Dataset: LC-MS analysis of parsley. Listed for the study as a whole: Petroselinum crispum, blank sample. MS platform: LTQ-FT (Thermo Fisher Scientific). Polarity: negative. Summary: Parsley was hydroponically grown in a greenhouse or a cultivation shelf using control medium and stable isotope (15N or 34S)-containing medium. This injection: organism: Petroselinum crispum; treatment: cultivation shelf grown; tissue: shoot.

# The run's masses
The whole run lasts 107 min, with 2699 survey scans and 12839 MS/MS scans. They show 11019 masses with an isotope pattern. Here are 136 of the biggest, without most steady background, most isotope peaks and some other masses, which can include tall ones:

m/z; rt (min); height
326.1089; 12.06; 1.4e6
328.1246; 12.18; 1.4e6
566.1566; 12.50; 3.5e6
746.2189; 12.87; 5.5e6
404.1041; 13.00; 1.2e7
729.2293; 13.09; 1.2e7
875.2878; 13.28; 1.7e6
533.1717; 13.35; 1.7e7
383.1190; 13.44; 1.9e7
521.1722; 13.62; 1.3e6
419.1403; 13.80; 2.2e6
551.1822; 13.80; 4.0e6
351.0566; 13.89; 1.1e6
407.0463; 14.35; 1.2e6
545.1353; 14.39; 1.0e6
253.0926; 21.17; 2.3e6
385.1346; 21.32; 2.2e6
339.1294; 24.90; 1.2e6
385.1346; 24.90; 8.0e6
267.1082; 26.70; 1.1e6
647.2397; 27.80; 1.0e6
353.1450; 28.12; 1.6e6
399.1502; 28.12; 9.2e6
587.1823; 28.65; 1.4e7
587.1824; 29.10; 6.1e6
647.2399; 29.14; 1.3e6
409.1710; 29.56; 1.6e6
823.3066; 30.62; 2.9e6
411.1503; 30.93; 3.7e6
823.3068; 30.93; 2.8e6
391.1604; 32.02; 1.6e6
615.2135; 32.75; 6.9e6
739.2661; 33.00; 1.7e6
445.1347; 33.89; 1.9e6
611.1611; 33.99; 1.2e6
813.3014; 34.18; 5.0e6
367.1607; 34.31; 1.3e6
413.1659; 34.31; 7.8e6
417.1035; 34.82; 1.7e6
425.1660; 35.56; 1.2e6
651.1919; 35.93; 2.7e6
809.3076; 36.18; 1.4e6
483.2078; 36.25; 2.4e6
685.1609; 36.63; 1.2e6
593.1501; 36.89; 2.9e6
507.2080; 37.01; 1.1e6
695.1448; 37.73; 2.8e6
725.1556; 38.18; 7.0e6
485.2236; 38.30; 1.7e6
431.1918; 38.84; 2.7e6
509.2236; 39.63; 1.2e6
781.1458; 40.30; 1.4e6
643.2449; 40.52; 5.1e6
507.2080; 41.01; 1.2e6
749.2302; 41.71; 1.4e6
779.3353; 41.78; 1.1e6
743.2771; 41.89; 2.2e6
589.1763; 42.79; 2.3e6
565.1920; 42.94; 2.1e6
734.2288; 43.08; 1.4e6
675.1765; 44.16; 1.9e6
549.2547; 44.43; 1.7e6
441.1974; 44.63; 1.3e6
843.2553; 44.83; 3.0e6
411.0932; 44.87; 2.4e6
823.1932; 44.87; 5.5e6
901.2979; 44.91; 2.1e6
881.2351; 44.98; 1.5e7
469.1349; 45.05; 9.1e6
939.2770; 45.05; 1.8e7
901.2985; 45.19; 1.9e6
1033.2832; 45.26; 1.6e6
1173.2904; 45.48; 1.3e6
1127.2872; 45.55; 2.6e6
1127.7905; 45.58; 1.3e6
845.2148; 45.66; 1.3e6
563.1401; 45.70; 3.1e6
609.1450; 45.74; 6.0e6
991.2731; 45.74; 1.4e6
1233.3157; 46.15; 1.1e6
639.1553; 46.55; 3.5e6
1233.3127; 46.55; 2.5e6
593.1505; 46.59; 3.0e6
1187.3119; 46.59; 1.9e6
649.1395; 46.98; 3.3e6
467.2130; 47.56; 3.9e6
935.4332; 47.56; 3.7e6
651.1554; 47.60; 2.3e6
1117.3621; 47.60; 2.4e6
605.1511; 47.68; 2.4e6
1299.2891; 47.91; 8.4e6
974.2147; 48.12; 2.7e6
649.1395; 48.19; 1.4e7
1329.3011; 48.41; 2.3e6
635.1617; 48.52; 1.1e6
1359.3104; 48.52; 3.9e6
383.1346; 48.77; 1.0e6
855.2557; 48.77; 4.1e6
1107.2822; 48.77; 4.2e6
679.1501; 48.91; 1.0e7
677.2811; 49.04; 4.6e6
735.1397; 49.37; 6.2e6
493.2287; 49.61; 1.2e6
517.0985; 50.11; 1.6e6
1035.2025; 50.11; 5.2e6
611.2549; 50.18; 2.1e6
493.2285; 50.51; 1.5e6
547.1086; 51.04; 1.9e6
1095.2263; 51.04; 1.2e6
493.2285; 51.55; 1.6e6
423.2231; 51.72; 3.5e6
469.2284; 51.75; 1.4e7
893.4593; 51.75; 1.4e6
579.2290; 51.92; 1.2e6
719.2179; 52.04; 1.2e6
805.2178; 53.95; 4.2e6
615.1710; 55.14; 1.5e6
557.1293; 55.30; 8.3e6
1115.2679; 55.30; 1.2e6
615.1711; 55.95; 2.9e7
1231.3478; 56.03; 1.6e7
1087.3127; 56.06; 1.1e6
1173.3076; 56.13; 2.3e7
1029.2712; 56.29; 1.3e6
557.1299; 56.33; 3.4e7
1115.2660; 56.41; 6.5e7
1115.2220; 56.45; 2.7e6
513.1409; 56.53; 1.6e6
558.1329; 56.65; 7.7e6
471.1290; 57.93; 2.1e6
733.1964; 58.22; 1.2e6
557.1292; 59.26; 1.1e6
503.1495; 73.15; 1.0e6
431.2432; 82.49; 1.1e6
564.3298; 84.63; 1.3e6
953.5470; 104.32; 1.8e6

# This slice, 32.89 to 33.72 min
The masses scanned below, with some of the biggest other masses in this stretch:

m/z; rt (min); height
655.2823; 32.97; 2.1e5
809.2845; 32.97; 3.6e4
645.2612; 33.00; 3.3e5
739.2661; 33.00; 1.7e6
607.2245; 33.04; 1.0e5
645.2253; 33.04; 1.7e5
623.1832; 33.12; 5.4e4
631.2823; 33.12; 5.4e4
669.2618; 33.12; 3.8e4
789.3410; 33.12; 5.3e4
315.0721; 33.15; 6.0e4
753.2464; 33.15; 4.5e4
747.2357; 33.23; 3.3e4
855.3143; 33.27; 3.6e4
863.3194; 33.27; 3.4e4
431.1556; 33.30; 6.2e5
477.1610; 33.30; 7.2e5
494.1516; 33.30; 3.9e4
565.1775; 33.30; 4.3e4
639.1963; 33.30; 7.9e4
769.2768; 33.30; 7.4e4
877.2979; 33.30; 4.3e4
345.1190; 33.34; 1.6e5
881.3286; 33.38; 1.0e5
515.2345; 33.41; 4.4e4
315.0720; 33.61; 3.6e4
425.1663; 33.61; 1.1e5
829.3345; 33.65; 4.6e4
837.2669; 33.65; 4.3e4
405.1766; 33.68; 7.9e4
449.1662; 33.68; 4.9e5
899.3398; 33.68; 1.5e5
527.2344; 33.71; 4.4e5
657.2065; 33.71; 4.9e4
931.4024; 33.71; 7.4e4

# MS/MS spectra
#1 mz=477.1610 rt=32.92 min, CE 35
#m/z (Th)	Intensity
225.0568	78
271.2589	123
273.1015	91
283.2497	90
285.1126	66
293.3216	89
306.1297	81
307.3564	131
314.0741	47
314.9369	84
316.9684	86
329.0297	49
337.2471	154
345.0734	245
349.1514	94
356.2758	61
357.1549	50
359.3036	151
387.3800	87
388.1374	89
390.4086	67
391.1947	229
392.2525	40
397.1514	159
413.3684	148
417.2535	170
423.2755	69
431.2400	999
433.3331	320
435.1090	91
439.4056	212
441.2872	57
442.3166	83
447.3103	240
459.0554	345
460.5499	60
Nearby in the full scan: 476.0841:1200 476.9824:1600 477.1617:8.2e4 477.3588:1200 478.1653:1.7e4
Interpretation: Ion formula probably C20H29O13-. This ion alone may not settle the call. Much of the strong signal is not assigned to this ion.

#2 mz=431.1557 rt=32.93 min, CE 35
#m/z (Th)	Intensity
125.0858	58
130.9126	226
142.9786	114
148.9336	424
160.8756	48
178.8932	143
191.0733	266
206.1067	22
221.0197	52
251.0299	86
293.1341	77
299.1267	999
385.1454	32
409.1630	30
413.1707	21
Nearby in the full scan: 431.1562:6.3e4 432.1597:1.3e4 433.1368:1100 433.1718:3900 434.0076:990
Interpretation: Elutes with scan 1, and together they fit one molecule, C19H28O11, as [M+HCOO]- there and [M-H]- here. So this ion is probably C19H27O11-.

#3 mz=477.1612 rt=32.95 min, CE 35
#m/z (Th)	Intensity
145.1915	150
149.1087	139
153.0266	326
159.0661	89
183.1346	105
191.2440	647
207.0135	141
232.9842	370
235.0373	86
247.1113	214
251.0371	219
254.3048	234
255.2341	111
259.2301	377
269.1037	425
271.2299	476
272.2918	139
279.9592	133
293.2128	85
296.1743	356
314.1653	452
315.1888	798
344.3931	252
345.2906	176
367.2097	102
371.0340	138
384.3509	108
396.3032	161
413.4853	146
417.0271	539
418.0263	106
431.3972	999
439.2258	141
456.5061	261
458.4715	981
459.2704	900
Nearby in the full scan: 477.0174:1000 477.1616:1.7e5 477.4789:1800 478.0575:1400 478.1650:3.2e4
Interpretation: Ion formula probably C20H29O13-. This ion alone may not settle the call. Much of the strong signal is not assigned to this ion.

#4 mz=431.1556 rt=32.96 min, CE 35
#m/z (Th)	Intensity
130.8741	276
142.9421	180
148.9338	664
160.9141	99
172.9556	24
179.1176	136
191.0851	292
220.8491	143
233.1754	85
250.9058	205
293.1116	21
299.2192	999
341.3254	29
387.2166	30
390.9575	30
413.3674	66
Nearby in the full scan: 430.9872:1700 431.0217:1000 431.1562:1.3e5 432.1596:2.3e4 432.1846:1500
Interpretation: Elutes with scan 1, and the two masses fit one molecule, C19H28O11, as [M+HCOO]- there and [M-H]- here. That would make the ion C19H27O11-.

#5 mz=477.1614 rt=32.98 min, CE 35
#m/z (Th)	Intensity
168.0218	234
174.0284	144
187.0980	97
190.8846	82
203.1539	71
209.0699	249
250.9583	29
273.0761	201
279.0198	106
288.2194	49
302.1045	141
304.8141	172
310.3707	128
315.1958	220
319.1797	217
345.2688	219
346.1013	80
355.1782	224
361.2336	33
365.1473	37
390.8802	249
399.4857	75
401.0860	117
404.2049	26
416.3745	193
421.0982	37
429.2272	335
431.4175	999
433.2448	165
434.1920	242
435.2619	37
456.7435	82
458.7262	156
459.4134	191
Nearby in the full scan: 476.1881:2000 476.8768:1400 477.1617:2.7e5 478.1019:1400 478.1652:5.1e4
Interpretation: Ion formula probably C20H29O13-. This ion alone may not settle the call. Much of the strong signal is not assigned to this ion.

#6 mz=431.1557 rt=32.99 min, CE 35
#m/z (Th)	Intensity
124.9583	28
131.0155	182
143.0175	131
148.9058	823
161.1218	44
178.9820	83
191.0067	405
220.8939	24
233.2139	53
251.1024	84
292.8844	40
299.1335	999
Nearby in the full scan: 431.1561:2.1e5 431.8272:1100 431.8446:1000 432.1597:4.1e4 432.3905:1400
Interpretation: Comes out with scan 1, and together they fit one molecule, C19H28O11, as [M+HCOO]- there and [M-H]- here. The ion is then C19H27O11-.

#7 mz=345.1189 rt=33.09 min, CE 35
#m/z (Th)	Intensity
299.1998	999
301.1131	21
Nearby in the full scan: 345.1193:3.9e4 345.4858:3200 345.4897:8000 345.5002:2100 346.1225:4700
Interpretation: The ion is C15H21O9-. A better scan would help confirm this. Much of the strong signal is not assigned to this ion.

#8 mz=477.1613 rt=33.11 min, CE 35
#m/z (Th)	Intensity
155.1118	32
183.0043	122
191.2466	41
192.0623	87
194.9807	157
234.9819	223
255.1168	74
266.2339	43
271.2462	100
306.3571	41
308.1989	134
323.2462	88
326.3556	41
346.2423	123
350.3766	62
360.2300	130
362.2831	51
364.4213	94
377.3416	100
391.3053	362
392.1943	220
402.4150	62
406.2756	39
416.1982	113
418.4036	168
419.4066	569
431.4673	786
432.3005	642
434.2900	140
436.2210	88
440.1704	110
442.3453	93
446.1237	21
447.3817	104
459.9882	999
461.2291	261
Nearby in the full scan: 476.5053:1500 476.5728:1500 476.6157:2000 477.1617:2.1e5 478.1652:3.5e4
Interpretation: Ion formula probably C20H29O13-. This ion alone may not settle the call. Much of the strong signal is not assigned to this ion.

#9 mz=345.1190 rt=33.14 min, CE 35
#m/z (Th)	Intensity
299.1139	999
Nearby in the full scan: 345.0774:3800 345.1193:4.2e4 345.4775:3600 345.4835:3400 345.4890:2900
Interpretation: The ion is C15H21O9-. Confidence 0.96.
Peak assignments:
  299.1139 C14H19O7-

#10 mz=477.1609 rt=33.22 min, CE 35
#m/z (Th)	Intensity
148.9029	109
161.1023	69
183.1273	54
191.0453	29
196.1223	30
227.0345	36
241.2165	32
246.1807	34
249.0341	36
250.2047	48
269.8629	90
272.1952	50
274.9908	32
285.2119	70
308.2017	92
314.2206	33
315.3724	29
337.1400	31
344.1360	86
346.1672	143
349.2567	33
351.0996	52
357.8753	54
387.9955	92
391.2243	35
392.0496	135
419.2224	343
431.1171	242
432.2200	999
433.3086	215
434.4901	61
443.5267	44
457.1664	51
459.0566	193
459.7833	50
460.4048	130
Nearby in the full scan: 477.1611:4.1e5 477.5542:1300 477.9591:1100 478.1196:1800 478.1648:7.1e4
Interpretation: Ion formula probably C20H29O13-. This ion alone may not settle the call. Much of the strong signal is not assigned to this ion.

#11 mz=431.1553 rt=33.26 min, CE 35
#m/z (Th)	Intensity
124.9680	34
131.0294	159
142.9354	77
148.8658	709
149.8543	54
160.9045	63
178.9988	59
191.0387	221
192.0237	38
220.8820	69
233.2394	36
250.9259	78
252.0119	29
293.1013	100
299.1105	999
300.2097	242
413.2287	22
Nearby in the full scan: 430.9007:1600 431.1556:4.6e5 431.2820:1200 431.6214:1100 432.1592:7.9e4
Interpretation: This mass peaks at the same time as that of scan 1, and together they fit one molecule, C19H28O11, as [M+HCOO]- there and [M-H]- here. So this ion is probably C19H27O11-.

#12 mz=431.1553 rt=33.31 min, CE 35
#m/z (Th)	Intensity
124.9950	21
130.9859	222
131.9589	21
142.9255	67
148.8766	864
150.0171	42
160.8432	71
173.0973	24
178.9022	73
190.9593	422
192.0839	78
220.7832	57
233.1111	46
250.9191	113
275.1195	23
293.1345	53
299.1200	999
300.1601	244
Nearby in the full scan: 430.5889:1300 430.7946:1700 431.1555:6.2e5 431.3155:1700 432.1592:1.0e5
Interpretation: This mass peaks at the same time as that of scan 1, and the two masses fit one molecule, C19H28O11, as [M+HCOO]- there and [M-H]- here. That would make the ion C19H27O11-.

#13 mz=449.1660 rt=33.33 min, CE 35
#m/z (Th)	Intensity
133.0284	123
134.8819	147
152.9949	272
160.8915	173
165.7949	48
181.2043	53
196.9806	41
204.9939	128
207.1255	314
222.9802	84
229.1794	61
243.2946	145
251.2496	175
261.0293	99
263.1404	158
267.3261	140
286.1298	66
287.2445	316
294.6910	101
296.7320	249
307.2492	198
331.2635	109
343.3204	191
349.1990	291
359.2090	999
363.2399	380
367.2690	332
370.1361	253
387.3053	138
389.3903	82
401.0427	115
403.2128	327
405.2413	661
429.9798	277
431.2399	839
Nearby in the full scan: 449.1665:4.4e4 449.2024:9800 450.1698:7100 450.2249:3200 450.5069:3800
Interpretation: Ion formula probably C19H29O12-. A better scan would help confirm this. Much of the strong signal is not assigned to this ion.

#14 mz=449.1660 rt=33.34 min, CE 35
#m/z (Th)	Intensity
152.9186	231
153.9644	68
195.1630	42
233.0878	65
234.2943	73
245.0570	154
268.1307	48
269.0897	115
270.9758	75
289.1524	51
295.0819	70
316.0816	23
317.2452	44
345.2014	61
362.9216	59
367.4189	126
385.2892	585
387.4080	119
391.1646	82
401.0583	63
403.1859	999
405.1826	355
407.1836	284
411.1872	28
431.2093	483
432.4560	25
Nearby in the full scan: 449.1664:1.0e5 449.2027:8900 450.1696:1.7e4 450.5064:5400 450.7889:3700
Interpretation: Ion formula probably C19H29O12-. A better scan would help confirm this. Much of the strong signal is not assigned to this ion.

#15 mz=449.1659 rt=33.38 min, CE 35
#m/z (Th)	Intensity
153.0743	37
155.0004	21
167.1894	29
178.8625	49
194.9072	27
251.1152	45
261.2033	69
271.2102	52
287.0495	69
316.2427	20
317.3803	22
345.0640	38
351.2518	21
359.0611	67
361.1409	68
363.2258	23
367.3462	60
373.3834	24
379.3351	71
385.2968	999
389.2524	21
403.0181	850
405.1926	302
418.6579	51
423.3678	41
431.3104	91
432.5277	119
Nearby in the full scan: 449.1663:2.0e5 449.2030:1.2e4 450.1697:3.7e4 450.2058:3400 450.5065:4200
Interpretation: Ion formula probably C19H29O12-. A better scan would help confirm this. Much of the strong signal is not assigned to this ion.

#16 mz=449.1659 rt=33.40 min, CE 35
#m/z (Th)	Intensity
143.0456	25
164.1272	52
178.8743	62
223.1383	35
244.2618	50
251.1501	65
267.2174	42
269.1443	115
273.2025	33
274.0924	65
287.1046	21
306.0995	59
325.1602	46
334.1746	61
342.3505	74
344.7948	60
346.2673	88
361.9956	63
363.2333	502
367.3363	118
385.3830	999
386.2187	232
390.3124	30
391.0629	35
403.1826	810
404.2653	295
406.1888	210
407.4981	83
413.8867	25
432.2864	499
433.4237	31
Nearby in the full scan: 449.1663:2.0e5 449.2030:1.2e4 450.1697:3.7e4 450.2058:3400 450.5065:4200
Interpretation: Ion formula probably C19H29O12-. A better scan would help confirm this. Much of the strong signal is not assigned to this ion.

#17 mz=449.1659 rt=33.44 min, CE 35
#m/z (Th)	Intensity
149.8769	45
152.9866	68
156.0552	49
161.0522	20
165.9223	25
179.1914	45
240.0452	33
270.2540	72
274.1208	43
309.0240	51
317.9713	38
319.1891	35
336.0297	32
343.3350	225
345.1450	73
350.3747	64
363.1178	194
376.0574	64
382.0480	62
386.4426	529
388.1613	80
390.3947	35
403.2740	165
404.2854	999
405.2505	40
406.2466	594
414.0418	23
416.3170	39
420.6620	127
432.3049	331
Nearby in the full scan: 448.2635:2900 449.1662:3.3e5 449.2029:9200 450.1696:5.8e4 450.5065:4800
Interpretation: Ion formula probably C19H29O12-. A better scan would help confirm this. Much of the strong signal is not assigned to this ion.

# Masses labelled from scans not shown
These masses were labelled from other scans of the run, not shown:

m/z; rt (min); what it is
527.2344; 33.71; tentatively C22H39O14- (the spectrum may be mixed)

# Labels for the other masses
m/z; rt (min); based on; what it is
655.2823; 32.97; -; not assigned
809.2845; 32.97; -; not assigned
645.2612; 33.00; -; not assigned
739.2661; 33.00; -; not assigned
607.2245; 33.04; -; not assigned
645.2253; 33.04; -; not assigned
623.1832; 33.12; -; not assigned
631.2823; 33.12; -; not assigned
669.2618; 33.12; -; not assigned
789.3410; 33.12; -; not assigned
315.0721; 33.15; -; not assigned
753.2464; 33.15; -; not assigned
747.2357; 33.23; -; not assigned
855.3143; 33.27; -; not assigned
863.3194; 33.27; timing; probably [2M-H]- of the molecule that gives 477.1610 (tentatively C19H28O11)
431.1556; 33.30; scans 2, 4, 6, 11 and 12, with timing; probably [M-H]- of the molecule that gives 477.1610 (tentatively C19H28O11)
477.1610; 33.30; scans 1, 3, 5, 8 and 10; tentatively C20H29O13- (the spectrum may be mixed), which with 431.1556, 494.1516 and 863.3194 fits [M+HCOO]- of C19H28O11
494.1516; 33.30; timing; probably [M+NO3]- of the molecule that gives 477.1610 (tentatively C19H28O11)
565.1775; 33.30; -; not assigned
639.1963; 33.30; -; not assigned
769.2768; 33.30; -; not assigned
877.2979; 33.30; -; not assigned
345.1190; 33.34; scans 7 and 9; probably C15H21O9- (the spectrum may be mixed)
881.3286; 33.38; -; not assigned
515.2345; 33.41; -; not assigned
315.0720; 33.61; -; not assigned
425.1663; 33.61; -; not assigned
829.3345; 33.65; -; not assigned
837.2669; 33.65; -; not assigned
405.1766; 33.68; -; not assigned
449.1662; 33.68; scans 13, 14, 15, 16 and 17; tentatively C19H29O12- (the spectrum may be mixed)
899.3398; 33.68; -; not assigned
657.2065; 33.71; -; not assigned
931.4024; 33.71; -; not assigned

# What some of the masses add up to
- At 33.30 min, 4 masses probably come from one molecule, C19H28O11: 477.1610 [M+HCOO]-, 431.1556 [M-H]-, 494.1516 [M+NO3]- and 863.3194 [2M-H]-.